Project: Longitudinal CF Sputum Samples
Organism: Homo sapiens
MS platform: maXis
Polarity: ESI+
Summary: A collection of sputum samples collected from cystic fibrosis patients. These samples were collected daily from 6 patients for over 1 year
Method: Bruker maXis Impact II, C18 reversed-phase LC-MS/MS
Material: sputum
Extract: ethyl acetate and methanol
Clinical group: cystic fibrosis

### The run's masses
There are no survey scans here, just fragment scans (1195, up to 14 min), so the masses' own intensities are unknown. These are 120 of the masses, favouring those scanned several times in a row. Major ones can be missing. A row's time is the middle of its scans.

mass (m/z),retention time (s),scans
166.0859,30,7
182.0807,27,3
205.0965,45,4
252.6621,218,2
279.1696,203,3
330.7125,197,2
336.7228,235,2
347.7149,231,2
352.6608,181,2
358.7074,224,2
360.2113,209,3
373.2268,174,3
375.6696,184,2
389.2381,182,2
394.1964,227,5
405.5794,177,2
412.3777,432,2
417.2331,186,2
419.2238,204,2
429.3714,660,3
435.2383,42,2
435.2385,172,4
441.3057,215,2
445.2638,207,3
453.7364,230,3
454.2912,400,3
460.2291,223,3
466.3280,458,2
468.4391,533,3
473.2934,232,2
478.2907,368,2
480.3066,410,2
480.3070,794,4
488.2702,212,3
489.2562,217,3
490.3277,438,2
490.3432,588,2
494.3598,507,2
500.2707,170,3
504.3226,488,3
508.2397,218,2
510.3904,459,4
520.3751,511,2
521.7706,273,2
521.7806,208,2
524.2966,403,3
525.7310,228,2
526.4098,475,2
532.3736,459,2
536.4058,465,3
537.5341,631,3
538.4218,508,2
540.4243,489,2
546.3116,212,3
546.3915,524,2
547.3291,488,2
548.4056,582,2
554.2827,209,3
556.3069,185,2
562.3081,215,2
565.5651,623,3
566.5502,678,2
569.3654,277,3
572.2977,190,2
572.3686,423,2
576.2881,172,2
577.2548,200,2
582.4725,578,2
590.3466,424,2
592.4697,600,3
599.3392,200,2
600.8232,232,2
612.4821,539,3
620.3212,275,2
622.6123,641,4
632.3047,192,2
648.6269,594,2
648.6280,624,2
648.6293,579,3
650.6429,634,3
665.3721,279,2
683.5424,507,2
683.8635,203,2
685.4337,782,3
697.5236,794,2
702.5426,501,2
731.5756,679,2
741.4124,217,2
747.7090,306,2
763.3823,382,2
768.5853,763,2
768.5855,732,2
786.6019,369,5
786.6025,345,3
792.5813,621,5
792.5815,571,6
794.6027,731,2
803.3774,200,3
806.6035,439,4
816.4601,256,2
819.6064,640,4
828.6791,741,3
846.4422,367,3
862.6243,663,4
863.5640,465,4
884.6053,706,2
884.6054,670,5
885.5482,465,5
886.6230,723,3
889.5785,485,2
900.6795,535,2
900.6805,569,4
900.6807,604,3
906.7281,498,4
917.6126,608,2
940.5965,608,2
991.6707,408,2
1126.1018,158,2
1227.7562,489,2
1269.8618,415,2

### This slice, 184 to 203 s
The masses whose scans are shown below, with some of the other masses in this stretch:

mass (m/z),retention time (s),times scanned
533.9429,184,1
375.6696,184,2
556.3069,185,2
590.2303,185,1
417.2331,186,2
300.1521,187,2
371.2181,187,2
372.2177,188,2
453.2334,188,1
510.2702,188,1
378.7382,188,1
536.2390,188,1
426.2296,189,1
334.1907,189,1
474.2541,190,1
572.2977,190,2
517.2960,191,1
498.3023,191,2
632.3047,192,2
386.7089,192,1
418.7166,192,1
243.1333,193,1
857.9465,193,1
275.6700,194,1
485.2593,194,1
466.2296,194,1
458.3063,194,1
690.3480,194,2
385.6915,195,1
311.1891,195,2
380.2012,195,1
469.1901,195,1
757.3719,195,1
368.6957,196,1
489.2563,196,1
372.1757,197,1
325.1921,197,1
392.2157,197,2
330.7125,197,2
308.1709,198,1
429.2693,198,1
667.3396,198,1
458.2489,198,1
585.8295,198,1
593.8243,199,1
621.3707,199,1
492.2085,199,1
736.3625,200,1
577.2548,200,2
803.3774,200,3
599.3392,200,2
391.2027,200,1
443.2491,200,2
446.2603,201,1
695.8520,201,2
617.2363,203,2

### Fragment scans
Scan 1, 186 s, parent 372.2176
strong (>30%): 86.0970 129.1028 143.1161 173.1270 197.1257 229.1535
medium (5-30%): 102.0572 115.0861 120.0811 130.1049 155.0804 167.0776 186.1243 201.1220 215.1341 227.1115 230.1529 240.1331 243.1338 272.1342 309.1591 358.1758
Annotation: Small ions: 120.0811 C8H10N+, 115.0861 C5H11N2O+. Often a marker: 120.0811 (phenylalanine immonium); isomers are possible. No formula scored well. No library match.

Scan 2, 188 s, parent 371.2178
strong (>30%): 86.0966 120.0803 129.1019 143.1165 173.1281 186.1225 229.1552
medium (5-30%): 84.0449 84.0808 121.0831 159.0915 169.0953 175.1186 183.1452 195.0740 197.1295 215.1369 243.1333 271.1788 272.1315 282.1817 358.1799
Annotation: Small ions: 173.1281 C8H17N2O2+, 159.0915 C10H11N2+, 129.1019 C6H13N2O+, 120.0803 C8H10N+, 86.0966 C5H12N+, 84.0808 C5H10N+, 84.0449 C4H6NO+. Often a marker: 159.0915 (tryptophan immonium), 120.0803 (phenylalanine immonium), 86.0966 (leucine or isoleucine immonium); isomers are possible. No formula scored well. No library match.

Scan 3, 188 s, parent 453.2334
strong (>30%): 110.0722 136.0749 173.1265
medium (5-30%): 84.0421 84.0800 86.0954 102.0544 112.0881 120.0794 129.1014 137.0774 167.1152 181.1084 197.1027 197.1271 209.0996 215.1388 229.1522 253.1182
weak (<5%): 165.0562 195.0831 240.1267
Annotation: [M+H]+ of C21H32N4O7; a weak lead is CC(C)CC(NC(=O)C(N)CO)C(=O)NC(Cc1ccc(O)cc1)C(=O)NC(C)C(=O)O or something close to it. Likely class: Polypeptides.
Peak assignments: 84.0800 C5H10N+; 86.0954 C5H12N+; 102.0544 C4H8NO2+; 120.0794 C8H10N+; 129.1014 C6H13N2O+; 136.0749 C8H10NO+; 181.1084 C8H13N4O+; 197.1027 C8H13N4O2+; 197.1271 C10H17N2O2+; 215.1388 C10H19N2O3+; 253.1182 C12H17N2O4+
Structure candidates for C21H32N4O7 [M+H]+, most likely first: CC(C)CC(NC(=O)C(N)CO)C(=O)NC(Cc1ccc(O)cc1)C(=O)NC(C)C(=O)O 16%; CCC(C)C(NC(=O)C(N)CO)C(=O)NC(Cc1ccc(O)cc1)C(=O)NC(C)C(=O)O (in silico) 4%; something else 80%

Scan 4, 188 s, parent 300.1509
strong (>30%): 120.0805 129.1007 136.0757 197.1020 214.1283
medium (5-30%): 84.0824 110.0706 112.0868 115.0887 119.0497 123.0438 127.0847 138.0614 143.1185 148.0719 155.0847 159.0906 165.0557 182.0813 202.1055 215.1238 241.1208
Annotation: Small ions: 159.0906 C10H11N2+, 155.0847 C12H11+, 120.0805 C8H10N+, 110.0706 C5H8N3+. Often a marker: 120.0805 (phenylalanine immonium), 110.0706 (histidine immonium); isomers are possible. No formula scored well. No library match.

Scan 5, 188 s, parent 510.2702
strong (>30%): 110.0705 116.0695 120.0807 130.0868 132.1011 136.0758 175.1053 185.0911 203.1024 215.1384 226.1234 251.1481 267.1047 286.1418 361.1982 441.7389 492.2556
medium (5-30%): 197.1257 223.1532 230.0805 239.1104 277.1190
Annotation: Small ions: 136.0758 C8H10NO+, 120.0807 C8H10N+, 116.0695 C5H10NO2+, 110.0705 C5H8N3+. Often a marker: 136.0758 (tyrosine immonium), 120.0807 (phenylalanine immonium), 110.0705 (histidine immonium); isomers are possible. No formula scored well. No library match.

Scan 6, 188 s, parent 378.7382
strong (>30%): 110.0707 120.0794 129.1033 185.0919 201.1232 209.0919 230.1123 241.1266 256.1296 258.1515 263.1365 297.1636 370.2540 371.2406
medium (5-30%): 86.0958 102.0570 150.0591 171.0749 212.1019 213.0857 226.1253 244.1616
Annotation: Small ions: 110.0707 C5H8N3+, 86.0958 C5H12N+. Often a marker: 110.0707 (histidine immonium), 86.0958 (leucine or isoleucine immonium); isomers are possible. No formula scored well. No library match.

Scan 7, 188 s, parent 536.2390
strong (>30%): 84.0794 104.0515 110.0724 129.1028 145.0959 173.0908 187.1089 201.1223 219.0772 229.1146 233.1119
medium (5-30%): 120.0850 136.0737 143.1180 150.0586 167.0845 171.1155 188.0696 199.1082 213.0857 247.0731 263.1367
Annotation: Small ions: 173.0908 C7H13N2O3+, 171.1155 C13H15+, 145.0959 C6H13N2O2+, 143.1180 C7H15N2O+. No formula scored well. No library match.

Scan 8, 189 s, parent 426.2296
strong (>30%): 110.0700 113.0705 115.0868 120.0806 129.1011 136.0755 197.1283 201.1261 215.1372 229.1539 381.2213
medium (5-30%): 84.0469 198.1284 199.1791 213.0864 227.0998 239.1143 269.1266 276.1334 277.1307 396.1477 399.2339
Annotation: Small ions: 136.0755 C8H10NO+, 120.0806 C8H10N+, 115.0868 C5H11N2O+, 113.0705 C5H9N2O+. Often a marker: 136.0755 (tyrosine immonium), 120.0806 (phenylalanine immonium); isomers are possible. No formula scored well. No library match.

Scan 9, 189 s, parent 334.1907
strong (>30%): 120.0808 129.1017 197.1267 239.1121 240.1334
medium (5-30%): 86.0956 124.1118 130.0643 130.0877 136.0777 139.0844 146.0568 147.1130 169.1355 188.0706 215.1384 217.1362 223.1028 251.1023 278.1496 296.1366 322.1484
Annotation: Small ions: 130.0643 C9H8N+, 124.1118 C8H14N+, 120.0808 C8H10N+, 86.0956 C5H12N+. Often a marker: 130.0643 (indole methylene), 120.0808 (phenylalanine immonium); isomers are possible. No formula scored well. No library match.

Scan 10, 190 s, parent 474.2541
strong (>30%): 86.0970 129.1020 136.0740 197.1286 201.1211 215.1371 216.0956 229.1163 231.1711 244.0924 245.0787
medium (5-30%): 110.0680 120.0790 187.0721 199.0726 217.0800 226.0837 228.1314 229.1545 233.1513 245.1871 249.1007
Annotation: Ion formula probably C20H36N5O8+. A better scan would help confirm this.
Peak assignments: 86.0970 C5H12N+; 129.1020 C6H13N2O+; 136.0740 C6H8N4+•; 197.1286 C10H17N2O2+; 199.0726 C11H9N3O+•; 217.0800 C6H11N5O4+•; 229.1163 C8H15N5O3+•; 229.1545 C11H21N2O3+; 231.1711 C14H21N3+•; 233.1513 C13H19N3O+•; 244.0924 C9H14N3O5+; 245.0787 C12H11N3O3+•; 245.1871 C15H23N3+•; 249.1007 C16H13N2O+

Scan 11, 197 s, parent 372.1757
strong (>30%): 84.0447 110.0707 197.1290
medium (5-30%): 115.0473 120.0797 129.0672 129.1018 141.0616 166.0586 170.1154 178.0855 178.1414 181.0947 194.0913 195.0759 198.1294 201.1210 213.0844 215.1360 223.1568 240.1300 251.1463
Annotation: Small ions: 129.1018 C6H13N2O+, 120.0797 C8H10N+, 110.0707 C5H8N3+, 84.0447 C4H6NO+. Often a marker: 120.0797 (phenylalanine immonium), 110.0707 (histidine immonium), 84.0447 (glutamate or glutamine fragment); isomers are possible. No formula scored well. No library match.

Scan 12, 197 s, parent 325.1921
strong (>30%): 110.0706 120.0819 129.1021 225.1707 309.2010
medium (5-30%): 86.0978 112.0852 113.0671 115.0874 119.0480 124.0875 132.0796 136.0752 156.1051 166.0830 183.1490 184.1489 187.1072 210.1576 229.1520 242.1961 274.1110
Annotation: Small ions: 136.0752 C8H10NO+, 132.0796 C9H10N+, 129.1021 C6H13N2O+, 110.0706 C5H8N3+. Often a marker: 136.0752 (tyrosine immonium), 110.0706 (histidine immonium); isomers are possible. No formula scored well. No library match.

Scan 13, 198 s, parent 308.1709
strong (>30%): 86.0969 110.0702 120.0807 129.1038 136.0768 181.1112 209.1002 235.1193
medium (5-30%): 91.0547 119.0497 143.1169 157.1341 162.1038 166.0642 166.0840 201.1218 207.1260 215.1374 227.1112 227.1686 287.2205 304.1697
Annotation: Small ions: 110.0702 C5H8N3+, 91.0547 C7H7+, 86.0969 C5H12N+. Often a marker: 110.0702 (histidine immonium), 91.0547 (benzyl or tropylium), 86.0969 (leucine or isoleucine immonium); isomers are possible. Tentative formulas, best first: C14H22N5O3+, score 0.15. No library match.

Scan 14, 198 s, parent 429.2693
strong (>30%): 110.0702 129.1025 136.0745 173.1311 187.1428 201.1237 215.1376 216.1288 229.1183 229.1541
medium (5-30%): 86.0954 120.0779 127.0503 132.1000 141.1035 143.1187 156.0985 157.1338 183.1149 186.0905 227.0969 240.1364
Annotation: Ion formula probably C20H37N4O6+.
Peak assignments: 86.0954 C5H12N+; 110.0702 C5H8N3+; 127.0503 C5H7N2O2+; 129.1025 C6H13N2O+; 136.0745 C8H10NO+; 157.1338 C8H17N2O+; 173.1311 C13H17+; 186.0905 C12H12NO+; 187.1428 C9H19N2O2+; 215.1376 C10H19N2O3+; 227.0969 C5H15N4O6+; 229.1183 C10H17N2O4+; 229.1541 C11H21N2O3+

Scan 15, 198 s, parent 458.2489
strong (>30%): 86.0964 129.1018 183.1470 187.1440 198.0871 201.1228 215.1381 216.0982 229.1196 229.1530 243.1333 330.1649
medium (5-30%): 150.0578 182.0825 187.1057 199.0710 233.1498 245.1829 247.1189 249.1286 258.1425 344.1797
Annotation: Small ions: 129.1018 C6H13N2O+, 86.0964 C5H12N+. Often a marker: 86.0964 (leucine or isoleucine immonium); isomers are possible. No formula scored well. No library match.

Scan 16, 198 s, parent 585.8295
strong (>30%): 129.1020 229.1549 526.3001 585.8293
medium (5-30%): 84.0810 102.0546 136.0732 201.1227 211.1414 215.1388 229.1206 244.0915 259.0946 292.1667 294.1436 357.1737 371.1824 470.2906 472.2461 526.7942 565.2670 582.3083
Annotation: Small ions: 129.1020 C6H13N2O+, 102.0546 C4H8NO2+, 84.0810 C5H10N+. Often a marker: 84.0810 (lysine or pipecolate immonium); isomers are possible. No formula scored well. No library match.

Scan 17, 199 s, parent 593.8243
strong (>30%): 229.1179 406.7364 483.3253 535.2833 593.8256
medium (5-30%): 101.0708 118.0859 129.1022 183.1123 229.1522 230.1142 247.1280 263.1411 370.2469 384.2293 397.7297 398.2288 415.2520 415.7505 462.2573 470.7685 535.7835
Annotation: Small ions: 129.1022 C6H13N2O+, 118.0859 C5H12NO2+, 101.0708 C4H9N2O+. No formula scored well. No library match.

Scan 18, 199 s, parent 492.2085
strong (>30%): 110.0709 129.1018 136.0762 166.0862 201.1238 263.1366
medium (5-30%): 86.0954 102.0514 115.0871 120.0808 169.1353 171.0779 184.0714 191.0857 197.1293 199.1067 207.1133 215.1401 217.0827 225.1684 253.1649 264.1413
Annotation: Ion formula probably C19H34N5O8S+. The call may need more than this one scan.
Peak assignments: 86.0954 C5H12N+; 110.0709 C5H8N3+; 115.0871 C5H11N2O+; 120.0808 C8H10N+; 129.1018 C6H13N2O+; 136.0762 C8H10NO+; 166.0862 C9H12NO2+; 171.0779 C10H9N3+•; 191.0857 C15H11+; 199.1067 C9H15N2O3+; 215.1401 C13H17N3+•

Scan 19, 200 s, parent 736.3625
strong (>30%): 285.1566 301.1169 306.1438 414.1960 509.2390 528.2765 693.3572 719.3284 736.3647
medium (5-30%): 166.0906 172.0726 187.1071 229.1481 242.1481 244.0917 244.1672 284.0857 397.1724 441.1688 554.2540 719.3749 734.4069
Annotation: Neutral losses: HNCO to 693.3572. No formula scored well. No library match.

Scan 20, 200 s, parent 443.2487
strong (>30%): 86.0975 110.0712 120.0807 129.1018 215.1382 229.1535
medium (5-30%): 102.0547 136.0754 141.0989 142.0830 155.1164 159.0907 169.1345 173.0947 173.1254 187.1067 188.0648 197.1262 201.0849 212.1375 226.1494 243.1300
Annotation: Small ions: 159.0907 C10H11N2+, 136.0754 C8H10NO+, 129.1018 C6H13N2O+, 120.0807 C8H10N+, 102.0547 C4H8NO2+. Often a marker: 159.0907 (tryptophan immonium), 120.0807 (phenylalanine immonium); isomers are possible. No formula scored well. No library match.

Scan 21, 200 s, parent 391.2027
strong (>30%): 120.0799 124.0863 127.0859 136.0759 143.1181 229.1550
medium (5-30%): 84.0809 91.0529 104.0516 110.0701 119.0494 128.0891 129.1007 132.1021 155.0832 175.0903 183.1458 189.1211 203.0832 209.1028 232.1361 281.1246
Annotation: Small ions: 143.1181 C7H15N2O+, 136.0759 C8H10NO+, 132.1021 C6H14NO2+, 124.0863 C6H10N3+, 120.0799 C8H10N+, 110.0701 C5H8N3+, 84.0809 C5H10N+. Often a marker: 136.0759 (tyrosine immonium), 120.0799 (phenylalanine immonium), 84.0809 (lysine or pipecolate immonium); isomers are possible. No formula scored well. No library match.

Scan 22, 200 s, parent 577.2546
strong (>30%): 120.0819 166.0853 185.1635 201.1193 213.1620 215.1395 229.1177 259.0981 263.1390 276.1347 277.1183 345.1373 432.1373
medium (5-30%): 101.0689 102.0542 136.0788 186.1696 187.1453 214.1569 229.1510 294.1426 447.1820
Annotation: Small ions: 102.0542 C4H8NO2+. No formula scored well. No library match.

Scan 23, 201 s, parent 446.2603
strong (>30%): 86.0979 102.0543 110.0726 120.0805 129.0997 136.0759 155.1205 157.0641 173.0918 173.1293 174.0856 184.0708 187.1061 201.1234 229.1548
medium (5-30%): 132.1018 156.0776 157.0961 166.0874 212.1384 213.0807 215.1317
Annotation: Small ions: 136.0759 C8H10NO+, 132.1018 C6H14NO2+, 120.0805 C8H10N+, 102.0543 C4H8NO2+. Often a marker: 136.0759 (tyrosine immonium), 120.0805 (phenylalanine immonium); isomers are possible. No formula scored well. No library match.

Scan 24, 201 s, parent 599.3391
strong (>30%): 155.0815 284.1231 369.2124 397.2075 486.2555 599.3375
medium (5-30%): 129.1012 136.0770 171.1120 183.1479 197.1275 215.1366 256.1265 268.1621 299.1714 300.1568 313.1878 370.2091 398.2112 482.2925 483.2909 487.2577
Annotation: Likely formula C27H46N6O9 ([M+H]+, ion C27H47N6O9+).
Peak assignments: 129.1012 C6H13N2O+; 155.0815 C7H11N2O2+; 171.1120 C8H15N2O2+; 183.1479 C10H19N2O+; 197.1275 C10H17N2O2+; 284.1231 C12H18N3O5+; 370.2091 C18H30N2O6+•; 397.2075 C18H29N4O6+; 483.2909 C22H39N6O6+; 599.3375 C27H47N6O9+ (precursor)

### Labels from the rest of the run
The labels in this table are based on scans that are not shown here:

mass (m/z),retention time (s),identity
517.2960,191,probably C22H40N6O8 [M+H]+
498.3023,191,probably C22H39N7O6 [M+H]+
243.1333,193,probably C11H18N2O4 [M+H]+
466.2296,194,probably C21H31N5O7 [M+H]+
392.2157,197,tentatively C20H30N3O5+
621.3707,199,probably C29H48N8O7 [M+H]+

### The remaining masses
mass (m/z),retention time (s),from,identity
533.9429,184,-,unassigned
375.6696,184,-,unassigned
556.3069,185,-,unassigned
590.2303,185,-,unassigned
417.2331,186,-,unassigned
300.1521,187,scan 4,unassigned
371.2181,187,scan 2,unassigned
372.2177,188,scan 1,unassigned
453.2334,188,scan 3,"tentatively CC(C)CC(NC(=O)C(N)CO)C(=O)NC(Cc1ccc(O)cc1)C(=O)NC(C)C(=O)O or an isomer, C21H32N4O7 [M+H]+"
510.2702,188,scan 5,unassigned
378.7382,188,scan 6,unassigned
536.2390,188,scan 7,unassigned
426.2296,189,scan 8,unassigned
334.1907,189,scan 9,unassigned
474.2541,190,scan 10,tentatively C20H36N5O8+
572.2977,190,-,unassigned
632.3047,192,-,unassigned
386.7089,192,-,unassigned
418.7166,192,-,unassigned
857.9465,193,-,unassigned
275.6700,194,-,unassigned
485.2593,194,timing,probably [2M+H]+ of the molecule that gives 243.1333 (C11H18N2O4)
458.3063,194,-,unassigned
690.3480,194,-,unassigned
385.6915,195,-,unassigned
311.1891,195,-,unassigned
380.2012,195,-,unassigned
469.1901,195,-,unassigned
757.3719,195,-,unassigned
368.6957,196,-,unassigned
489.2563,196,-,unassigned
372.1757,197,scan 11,unassigned
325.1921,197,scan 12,unassigned
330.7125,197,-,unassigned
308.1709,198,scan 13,unassigned
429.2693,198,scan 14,tentatively C20H37N4O6+
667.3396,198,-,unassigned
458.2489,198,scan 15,unassigned
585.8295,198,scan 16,unassigned
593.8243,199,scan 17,unassigned
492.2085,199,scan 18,tentatively C19H34N5O8S+
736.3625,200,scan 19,unassigned
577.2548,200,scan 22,unassigned
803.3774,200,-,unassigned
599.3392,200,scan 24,probably C27H46N6O9 [M+H]+
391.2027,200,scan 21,unassigned
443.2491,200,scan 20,unassigned
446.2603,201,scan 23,unassigned
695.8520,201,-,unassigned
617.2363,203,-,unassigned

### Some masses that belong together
- At 193 s, 2 masses probably come from one molecule, C11H18N2O4: 243.1333 [M+H]+ and 485.2593 [2M+H]+.